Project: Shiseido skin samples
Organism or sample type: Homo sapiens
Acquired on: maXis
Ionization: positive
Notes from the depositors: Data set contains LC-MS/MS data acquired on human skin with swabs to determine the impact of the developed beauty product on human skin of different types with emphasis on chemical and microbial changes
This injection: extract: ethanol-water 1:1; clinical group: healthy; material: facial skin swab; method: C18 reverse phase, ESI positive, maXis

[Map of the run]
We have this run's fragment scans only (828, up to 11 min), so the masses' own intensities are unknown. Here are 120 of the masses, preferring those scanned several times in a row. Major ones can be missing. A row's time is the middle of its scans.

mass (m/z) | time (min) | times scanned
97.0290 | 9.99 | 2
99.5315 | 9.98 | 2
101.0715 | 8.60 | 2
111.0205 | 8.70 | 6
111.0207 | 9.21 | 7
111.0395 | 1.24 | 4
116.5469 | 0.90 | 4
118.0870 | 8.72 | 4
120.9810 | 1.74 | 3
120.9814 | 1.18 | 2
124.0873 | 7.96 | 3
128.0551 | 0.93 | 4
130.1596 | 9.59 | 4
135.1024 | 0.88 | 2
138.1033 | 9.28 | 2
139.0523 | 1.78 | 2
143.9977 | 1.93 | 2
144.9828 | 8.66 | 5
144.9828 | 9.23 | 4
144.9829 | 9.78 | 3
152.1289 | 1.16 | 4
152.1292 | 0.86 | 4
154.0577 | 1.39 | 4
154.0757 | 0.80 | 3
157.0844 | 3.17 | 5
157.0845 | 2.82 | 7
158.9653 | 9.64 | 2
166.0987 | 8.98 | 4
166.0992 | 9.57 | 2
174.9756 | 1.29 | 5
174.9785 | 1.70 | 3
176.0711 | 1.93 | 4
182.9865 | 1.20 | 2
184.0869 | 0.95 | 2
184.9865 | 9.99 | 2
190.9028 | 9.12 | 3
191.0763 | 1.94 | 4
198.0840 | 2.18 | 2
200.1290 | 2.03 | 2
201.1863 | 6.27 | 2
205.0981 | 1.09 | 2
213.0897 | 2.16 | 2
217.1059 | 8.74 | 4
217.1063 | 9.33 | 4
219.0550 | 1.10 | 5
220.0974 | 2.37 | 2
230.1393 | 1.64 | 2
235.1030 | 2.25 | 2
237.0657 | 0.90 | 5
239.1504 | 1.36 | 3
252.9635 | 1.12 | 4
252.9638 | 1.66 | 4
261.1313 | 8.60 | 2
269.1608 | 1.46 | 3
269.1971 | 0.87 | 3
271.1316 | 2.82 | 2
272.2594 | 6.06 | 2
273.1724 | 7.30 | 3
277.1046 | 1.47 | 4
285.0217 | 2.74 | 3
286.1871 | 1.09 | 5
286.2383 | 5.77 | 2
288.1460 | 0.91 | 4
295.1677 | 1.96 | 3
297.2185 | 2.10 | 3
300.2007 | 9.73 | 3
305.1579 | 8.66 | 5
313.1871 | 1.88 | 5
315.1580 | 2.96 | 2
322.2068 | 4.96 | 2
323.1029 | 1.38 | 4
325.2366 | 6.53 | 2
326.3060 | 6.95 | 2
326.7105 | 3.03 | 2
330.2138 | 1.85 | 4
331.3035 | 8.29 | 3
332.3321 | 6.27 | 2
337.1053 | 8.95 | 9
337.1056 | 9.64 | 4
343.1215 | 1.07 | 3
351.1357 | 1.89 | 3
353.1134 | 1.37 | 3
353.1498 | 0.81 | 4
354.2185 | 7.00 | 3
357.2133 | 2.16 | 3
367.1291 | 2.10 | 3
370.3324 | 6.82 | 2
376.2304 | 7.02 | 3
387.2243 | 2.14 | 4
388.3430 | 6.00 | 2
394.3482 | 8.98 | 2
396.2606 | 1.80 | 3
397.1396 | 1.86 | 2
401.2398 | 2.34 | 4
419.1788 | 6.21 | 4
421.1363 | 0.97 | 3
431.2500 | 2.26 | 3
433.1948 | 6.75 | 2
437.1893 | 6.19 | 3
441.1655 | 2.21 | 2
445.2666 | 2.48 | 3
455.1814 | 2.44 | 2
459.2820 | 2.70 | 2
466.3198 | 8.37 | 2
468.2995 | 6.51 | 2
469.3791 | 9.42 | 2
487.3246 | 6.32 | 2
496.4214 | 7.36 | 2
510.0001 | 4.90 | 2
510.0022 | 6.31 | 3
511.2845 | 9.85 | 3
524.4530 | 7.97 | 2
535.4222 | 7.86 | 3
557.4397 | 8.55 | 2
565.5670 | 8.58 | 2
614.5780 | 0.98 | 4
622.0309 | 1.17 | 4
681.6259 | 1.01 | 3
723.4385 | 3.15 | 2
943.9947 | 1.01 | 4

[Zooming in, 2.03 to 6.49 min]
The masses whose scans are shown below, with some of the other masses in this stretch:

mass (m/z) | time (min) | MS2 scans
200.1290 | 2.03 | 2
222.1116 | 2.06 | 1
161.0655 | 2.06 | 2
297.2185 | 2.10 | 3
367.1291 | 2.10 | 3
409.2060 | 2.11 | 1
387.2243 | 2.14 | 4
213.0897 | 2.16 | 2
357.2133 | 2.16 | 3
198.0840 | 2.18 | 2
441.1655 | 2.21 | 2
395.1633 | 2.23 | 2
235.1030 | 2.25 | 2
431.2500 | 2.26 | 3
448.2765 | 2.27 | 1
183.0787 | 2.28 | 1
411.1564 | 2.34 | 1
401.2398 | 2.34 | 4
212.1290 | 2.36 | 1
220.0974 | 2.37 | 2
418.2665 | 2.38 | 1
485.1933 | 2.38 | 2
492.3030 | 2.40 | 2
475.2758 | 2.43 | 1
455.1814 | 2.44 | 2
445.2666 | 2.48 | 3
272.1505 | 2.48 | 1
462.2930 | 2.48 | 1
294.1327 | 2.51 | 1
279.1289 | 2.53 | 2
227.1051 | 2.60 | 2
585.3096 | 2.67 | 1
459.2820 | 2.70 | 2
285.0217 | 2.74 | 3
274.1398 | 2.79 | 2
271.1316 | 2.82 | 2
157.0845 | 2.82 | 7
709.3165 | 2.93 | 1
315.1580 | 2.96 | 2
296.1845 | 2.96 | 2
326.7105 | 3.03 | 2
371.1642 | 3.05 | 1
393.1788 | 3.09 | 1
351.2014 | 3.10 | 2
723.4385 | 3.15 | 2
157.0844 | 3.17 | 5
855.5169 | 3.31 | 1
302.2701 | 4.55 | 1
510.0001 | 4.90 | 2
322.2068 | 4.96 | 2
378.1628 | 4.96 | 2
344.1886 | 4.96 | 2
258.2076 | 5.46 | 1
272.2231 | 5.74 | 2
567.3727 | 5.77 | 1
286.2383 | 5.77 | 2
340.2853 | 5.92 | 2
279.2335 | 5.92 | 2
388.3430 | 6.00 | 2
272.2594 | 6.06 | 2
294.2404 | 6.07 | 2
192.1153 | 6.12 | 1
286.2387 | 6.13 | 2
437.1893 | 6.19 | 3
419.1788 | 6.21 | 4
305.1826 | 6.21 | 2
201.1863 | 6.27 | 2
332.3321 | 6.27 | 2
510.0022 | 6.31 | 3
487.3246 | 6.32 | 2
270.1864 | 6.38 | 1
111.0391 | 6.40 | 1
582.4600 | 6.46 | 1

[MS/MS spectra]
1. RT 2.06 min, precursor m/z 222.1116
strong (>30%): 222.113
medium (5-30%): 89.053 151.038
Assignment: Composition C10H17NNaO3+; not identified further. This ion alone may not settle the call.

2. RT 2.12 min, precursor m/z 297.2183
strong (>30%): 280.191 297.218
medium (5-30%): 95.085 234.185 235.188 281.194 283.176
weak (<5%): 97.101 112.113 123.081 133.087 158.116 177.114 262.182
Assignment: Likely NCC1CCC(C(=O)NCC2CCC(C(=O)O)CC2)CC1 (C16H28N2O3, [M+H]+). Likely class: Carboxylic acids and derivatives.
Peak assignments: 95.085 C7H11+; 123.081 C8H11O+ (C8H18N2O2 lost); 234.185 C15H24NO+ (CH5NO2 lost); 280.191 C16H26NO3+ (NH3 lost); 297.218 C16H29N2O3+ (precursor)
Candidates for C16H28N2O3 [M+H]+, with the chance of each: 0.72 NCC1CCC(C(=O)NCC2CCC(C(=O)O)CC2)CC1; 0.28 not listed

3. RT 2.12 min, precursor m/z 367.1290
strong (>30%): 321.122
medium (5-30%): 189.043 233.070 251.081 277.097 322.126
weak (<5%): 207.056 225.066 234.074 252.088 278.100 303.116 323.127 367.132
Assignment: Precursor loses CH2O2 to 321.122. Candidate ion formulas, none certain: C18H18F3N2O3+, score 0.13. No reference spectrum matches.

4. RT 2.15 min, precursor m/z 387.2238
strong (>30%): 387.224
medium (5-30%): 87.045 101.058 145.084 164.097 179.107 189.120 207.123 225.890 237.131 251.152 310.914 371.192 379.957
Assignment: Low-mass fragments fit 87.045 C4H7O2+. No formula scored well. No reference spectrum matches.

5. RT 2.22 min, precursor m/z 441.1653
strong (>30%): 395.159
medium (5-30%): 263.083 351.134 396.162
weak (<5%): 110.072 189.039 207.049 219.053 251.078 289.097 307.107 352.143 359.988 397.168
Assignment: Precursor loses CH2O2 to 395.159. Candidate ion formulas, none certain: C23H25N2O7+, score 0.69. Top candidate: [M+H]+ of C23H24N2O7. If C23H25N2O7+: assigned ions: 395.159 C22H23N2O5+, 351.134 C20H19N2O4+, 307.107 C18H15N2O3+. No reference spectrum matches.

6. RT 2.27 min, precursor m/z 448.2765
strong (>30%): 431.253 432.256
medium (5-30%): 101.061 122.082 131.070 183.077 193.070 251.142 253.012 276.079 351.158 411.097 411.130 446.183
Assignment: Precursor loses NH3 to 431.253. No formula scored well. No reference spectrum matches.

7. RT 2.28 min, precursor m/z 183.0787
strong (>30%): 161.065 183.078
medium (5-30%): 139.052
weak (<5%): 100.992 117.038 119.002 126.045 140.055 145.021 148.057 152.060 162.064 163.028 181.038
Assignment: Reads as inorganic or metal-containing ion. A better scan would help confirm this.

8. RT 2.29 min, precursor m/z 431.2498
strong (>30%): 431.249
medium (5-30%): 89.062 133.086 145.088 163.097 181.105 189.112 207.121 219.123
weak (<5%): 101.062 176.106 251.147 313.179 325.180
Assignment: Low-mass fragments fit 89.062 C4H9O2+. Commonly read as 89.062 (polyethylene glycol unit), though other structures fit. No formula scored well. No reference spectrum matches.

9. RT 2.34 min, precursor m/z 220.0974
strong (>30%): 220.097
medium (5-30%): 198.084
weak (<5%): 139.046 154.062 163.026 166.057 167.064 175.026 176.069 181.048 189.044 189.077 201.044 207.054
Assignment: Best ion formula, uncertain: C12H14NO3+. A better scan would help confirm this.

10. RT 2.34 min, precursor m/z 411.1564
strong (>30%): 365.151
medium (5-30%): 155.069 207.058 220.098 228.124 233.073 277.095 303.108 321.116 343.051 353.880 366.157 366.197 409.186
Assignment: Precursor loses CH2O2 to 365.151. Candidate ion formulas, none certain: C22H23N2O6+, score 0.62. Top candidate: [M+H]+ of C22H22N2O6. If C22H23N2O6+: peaks explained: 365.151 C21H21N2O4+, 321.116 C20H17O4+, 233.073 C15H9N2O+, 220.098 C12H14NO3+, 207.058 C13H7N2O+, 155.069 C8H11O3+. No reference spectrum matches.

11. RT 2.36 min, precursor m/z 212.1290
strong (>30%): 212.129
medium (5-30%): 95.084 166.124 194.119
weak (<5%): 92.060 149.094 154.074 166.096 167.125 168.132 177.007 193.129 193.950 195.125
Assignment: C11H18NO3+; most likely C11H17NO3 as [M+H]+. No structure assigned.
Peak assignments: 95.084 C7H11+ (C4H7NO3 lost); 149.094 C10H13O+ (CH5NO2 lost); 166.124 C10H16NO+ (CH2O2 lost); 194.119 C11H16NO2+ (H2O lost); 212.129 C11H18NO3+ (precursor)

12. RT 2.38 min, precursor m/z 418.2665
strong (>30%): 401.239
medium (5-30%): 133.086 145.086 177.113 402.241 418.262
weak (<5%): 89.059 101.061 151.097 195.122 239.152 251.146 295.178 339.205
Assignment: C17H40NO10+; most likely C17H36O10 as [M+NH4]+. No structure assigned. Likely class: Glycerolipids.
Peak assignments: 133.086 C6H13O3+; 145.086 C7H13O3+; 177.113 C8H17O4+; 401.239 C17H37O10+ (NH3 lost); 418.262 C17H40NO10+ (precursor)
Candidates for C17H36O10 [M+NH4]+, with the chance of each: 0.06 OCCOCCOCCOCCOCC(O)COCCOCCOCCO (in silico); 0.05 OCCOCCOCCOCCOCCOCC(O)COCCOCCO (in silico); 0.89 not listed

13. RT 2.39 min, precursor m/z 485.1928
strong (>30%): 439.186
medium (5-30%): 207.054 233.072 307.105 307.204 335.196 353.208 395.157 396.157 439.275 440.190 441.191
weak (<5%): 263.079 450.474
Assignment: Precursor loses CH2O2 to 439.186. Candidate ion formulas, none certain: C25H29N2O8+, score 0.49. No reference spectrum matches.

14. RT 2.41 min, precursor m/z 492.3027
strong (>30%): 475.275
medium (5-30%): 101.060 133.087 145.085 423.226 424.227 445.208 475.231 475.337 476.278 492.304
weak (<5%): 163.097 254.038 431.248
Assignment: Best ion formula, uncertain: C20H46NO12+.
Peak assignments: 101.060 C5H9O2+; 133.087 C6H13O3+; 145.085 C7H13O3+; 163.097 C7H15O4+; 431.248 C18H39O11+ (C2H7NO lost); 475.275 C20H43O12+ (NH3 lost); 492.304 C20H46NO12+ (precursor)
Candidates for C20H42O12 [M+NH4]+, with the chance of each: 0.05 OCC(O)COCCOCCOCCOCCOCCOCCOCCOCC(O)CO (in silico); 0.03 OCCOCCOCCOCC(O)COCCOCC(O)COCCOCCOCCO (in silico); 0.03 OCCOCC(COCCOCCOCCOCC(COCCO)OCCO)OCCO (in silico); 0.89 not listed

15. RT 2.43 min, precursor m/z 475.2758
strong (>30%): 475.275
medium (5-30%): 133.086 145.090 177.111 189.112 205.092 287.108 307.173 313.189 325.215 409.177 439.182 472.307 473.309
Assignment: No formula scored well. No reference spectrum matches.

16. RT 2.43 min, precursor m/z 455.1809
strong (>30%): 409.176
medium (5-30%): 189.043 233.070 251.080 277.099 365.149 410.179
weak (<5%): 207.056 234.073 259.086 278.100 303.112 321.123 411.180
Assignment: Reads as metal adduct ion.

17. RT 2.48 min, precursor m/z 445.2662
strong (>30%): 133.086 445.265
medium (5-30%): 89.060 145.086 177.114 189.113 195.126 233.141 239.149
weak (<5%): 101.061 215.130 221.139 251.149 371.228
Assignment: C19H41O11+; most likely C19H40O11 as [M+H]+. No structure assigned.
Peak assignments: 89.060 C4H9O2+; 101.061 C5H9O2+; 133.086 C6H13O3+; 145.086 C7H13O3+; 177.114 C8H17O4+; 189.113 C9H17O4+; 215.130 C11H19O4+; 221.139 C10H21O5+; 233.141 C11H21O5+; 239.149 C10H23O6+; 251.149 C11H23O6+ (C8H18O5 lost); 371.228 C16H35O9+ (C3H6O2 lost); 445.265 C19H41O11+ (precursor)

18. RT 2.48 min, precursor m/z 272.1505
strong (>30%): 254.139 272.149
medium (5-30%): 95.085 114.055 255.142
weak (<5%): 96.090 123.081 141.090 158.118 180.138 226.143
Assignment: Precursor loses H2O to 254.139. Candidate ion formulas, none certain: C13H22NO5+, score 0.73. Top candidate: [M+H]+ of C13H21NO5. If C13H22NO5+: assigned ions: 254.139 C13H20NO4+, 114.055 C5H8NO2+, 95.085 C7H11+. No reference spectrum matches.

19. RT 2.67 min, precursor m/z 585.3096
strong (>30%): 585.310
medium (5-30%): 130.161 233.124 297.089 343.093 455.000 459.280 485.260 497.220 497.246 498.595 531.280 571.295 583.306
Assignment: Precursor loses 3 H2O to 531.280. Low-mass fragments fit 130.161 C8H20N+. No formula scored well. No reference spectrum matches.

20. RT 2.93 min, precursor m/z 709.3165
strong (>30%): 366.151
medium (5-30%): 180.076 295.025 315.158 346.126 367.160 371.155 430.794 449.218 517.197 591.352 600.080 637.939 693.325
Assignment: No formula scored well. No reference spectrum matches.

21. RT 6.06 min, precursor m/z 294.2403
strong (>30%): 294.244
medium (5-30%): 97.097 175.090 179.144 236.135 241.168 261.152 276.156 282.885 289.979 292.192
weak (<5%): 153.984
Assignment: Best ion formula, uncertain: C18H32NO2+. A better scan would help confirm this.

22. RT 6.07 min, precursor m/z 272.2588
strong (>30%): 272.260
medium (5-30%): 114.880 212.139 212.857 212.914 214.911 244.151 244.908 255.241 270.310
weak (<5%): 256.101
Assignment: Best ion formula, uncertain: C16H34NO2+.

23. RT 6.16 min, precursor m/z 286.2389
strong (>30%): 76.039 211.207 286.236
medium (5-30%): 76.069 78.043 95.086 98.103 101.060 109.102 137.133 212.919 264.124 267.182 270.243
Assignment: [M+H]+ of C16H31NO3; probably Gly-C14:0, CCCCCCCCCCCCCC(=O)NCC(=O)O or a near isomer. Likely class: Carboxylic acids and derivatives.
Peak assignments: 76.039 C2H6NO2+; 95.086 C7H11+ (C9H21NO3 lost); 101.060 C5H9O2+ (C11H23NO lost); 109.102 C8H13+ (C8H19NO3 lost); 137.133 C10H17+ (C6H15NO3 lost); 211.207 C14H27O+ (C2H5NO2 lost); 286.236 C16H32NO3+ (precursor)

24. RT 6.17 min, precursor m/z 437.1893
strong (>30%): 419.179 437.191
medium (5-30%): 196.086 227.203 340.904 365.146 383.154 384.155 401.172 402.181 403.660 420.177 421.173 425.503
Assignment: Precursor loses H2O to 419.179, 3 H2O to 383.154. Candidate ion formulas, none certain: C25H29N2O3S+, score 0.14; C21H29N2O8+, score 0.11. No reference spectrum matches.

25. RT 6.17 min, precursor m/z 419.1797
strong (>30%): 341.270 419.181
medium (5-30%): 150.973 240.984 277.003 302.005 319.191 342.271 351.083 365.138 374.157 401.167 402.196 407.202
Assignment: Precursor loses H2O to 401.167, CH3NO to 374.157. No formula scored well. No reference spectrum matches.

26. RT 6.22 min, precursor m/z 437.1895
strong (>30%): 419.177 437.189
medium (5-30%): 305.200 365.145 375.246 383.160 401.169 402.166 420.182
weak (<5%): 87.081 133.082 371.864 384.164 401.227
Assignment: Precursor loses H2O to 419.177, 2 H2O to 401.169. Candidate ion formulas, none certain: C16H29N4O10+, score 0.15. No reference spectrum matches.

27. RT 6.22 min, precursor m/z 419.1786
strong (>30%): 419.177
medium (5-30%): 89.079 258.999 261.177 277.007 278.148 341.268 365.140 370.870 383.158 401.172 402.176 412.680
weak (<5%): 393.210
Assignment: Precursor loses H2O to 401.172, 2 H2O to 383.158. No formula scored well. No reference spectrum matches.

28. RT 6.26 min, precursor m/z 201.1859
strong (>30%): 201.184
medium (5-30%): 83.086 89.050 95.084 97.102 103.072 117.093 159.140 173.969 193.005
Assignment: Best ion formula, uncertain: C12H25O2+.
Peak assignments: 83.086 C6H11+ (C6H14O2 lost); 95.084 C7H11+; 97.102 C7H13+ (C5H12O2 lost); 117.093 C6H13O2+ (C6H12 lost); 159.140 C9H19O2+ (C3H6 lost); 201.184 C12H25O2+ (precursor)

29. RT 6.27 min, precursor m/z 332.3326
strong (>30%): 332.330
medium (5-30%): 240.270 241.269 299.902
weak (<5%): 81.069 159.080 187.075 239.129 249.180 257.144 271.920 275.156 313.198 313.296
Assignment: [M]+ of C23H42N; probably Benzyl-dimethyl-tetradecylammonium, CCCCCCCCCCCCCC[N+](C)(C)Cc1ccccc1 or a near isomer.

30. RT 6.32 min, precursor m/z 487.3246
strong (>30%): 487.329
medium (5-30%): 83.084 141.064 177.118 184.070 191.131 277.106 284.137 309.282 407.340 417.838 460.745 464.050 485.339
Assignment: Low-mass fragments fit 83.084 C6H11+. No formula scored well. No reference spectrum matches.

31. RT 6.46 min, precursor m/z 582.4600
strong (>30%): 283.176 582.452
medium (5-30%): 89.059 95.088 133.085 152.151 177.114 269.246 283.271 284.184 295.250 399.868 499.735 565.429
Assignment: Best ion formula, uncertain: C30H64NO9+. This ion alone may not settle the call.
Peak assignments: 89.059 C4H9O2+; 133.085 C6H13O3+; 177.114 C8H17O4+; 269.246 C17H33O2+; 283.176 C12H27O7+; 284.184 C15H26NO4+; 565.429 C30H61O9+ (NH3 lost); 582.452 C30H64NO9+ (precursor)

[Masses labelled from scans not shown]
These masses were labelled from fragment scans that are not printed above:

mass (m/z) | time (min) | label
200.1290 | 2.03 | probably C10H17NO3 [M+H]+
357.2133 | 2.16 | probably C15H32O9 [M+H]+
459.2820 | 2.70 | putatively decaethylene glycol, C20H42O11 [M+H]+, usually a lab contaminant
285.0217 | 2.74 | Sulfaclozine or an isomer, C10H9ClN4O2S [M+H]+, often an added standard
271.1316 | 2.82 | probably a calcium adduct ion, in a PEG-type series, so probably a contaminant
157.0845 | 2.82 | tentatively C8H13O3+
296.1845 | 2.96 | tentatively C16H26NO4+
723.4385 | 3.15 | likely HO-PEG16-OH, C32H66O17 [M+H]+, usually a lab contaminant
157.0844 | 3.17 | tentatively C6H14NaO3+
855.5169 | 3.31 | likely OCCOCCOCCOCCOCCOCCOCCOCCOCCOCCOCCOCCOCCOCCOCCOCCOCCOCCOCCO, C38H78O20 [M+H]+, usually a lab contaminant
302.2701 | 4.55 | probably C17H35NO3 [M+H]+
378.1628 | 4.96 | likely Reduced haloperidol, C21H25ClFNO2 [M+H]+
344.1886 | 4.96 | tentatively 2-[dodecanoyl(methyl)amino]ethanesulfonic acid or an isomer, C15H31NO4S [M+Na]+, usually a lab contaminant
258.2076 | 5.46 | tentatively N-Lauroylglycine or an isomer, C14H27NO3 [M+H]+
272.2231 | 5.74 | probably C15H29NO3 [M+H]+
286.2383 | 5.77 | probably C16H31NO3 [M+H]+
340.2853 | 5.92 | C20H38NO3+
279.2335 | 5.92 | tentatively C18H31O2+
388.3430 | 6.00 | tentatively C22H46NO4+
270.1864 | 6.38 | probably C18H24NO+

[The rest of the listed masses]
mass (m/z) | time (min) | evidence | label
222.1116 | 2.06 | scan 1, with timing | probably [M+Na]+ of the molecule that gives 200.1290 (C10H17NO3)
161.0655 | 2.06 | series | likely an ethoxylated polymer, in a series 44.026 Da apart in neutral mass
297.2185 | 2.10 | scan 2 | likely NCC1CCC(C(=O)NCC2CCC(C(=O)O)CC2)CC1, C16H28N2O3 [M+H]+
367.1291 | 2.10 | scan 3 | no label
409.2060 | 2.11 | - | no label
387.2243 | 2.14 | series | likely an ethoxylated polymer, in a series 44.026 Da apart in neutral mass
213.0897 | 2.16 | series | likely an ethoxylated polymer, in a series 44.026 Da apart in neutral mass
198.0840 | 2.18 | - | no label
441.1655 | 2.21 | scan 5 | no label
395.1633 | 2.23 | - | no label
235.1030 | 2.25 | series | likely an ethoxylated polymer, in a series 44.026 Da apart in neutral mass
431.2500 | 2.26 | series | likely an ethoxylated polymer, in a series 44.026 Da apart in neutral mass
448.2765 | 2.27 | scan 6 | no label
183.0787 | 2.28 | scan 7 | probably an inorganic or metal-containing ion, in a PEG-type series, so probably a contaminant
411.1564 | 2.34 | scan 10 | no label
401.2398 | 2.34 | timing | probably [M+H]+ of the molecule that gives 418.2665 (C17H36O10)
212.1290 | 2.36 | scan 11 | probably C11H17NO3 [M+H]+
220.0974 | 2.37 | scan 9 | tentatively C12H14NO3+
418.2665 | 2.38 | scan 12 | probably C17H36O10 [M+NH4]+
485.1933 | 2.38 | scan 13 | no label
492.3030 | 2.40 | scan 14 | tentatively C20H46NO12+
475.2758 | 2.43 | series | likely an ethoxylated polymer, in a series 44.026 Da apart in neutral mass
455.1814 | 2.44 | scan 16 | probably a metal adduct ion
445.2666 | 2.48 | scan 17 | probably C19H40O11 [M+H]+
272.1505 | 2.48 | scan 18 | no label
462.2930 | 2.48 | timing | probably [M+NH4]+ of the molecule that gives 445.2666 (C19H40O11)
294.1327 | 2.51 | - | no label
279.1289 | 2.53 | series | likely an ethoxylated polymer, in a series 44.026 Da apart in neutral mass
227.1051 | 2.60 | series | likely an ethoxylated polymer, in a series 44.026 Da apart in neutral mass
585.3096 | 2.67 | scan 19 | no label
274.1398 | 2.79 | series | likely an ethoxylated polymer, in a series 44.026 Da apart in neutral mass
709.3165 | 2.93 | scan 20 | no label
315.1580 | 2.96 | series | likely an ethoxylated polymer, in a series 44.026 Da apart in neutral mass
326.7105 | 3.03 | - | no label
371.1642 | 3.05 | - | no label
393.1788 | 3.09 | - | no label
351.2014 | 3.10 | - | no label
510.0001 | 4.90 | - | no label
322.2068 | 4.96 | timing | probably [M+H]+ of the molecule that gives 344.1886 (C15H31NO4S), usually a lab contaminant
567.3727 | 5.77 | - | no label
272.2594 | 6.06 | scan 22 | tentatively C16H34NO2+
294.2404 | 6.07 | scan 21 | tentatively C18H32NO2+
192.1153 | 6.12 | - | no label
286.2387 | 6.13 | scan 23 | likely Gly-C14:0 or an isomer, C16H31NO3 [M+H]+
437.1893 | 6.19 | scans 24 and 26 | no label
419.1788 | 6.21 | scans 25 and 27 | no label
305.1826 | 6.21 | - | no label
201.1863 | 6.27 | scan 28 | tentatively C12H25O2+
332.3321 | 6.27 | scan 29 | likely Benzyl-dimethyl-tetradecylammonium or an isomer, C23H42N [M]+, usually a lab contaminant
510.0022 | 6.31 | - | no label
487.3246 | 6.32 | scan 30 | no label
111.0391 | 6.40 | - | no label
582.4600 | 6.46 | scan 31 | tentatively C30H64NO9+

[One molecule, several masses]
- At 2.03 min, 2 masses probably come from one molecule, C10H17NO3: 200.1290 [M+H]+ and 222.1116 [M+Na]+.
- At 2.38 min, 2 masses probably come from one molecule, C17H36O10: 418.2665 [M+NH4]+ and 401.2398 [M+H]+.
- At 2.48 min, 2 masses probably come from one molecule, C19H40O11: 445.2666 [M+H]+ and 462.2930 [M+NH4]+.
- At 4.96 min, 2 masses probably come from one molecule, tentatively 2-[dodecanoyl(methyl)amino]ethanesulfonic acid or an isomer (C15H31NO4S), usually a lab contaminant: 344.1886 [M+Na]+ and 322.2068 [M+H]+.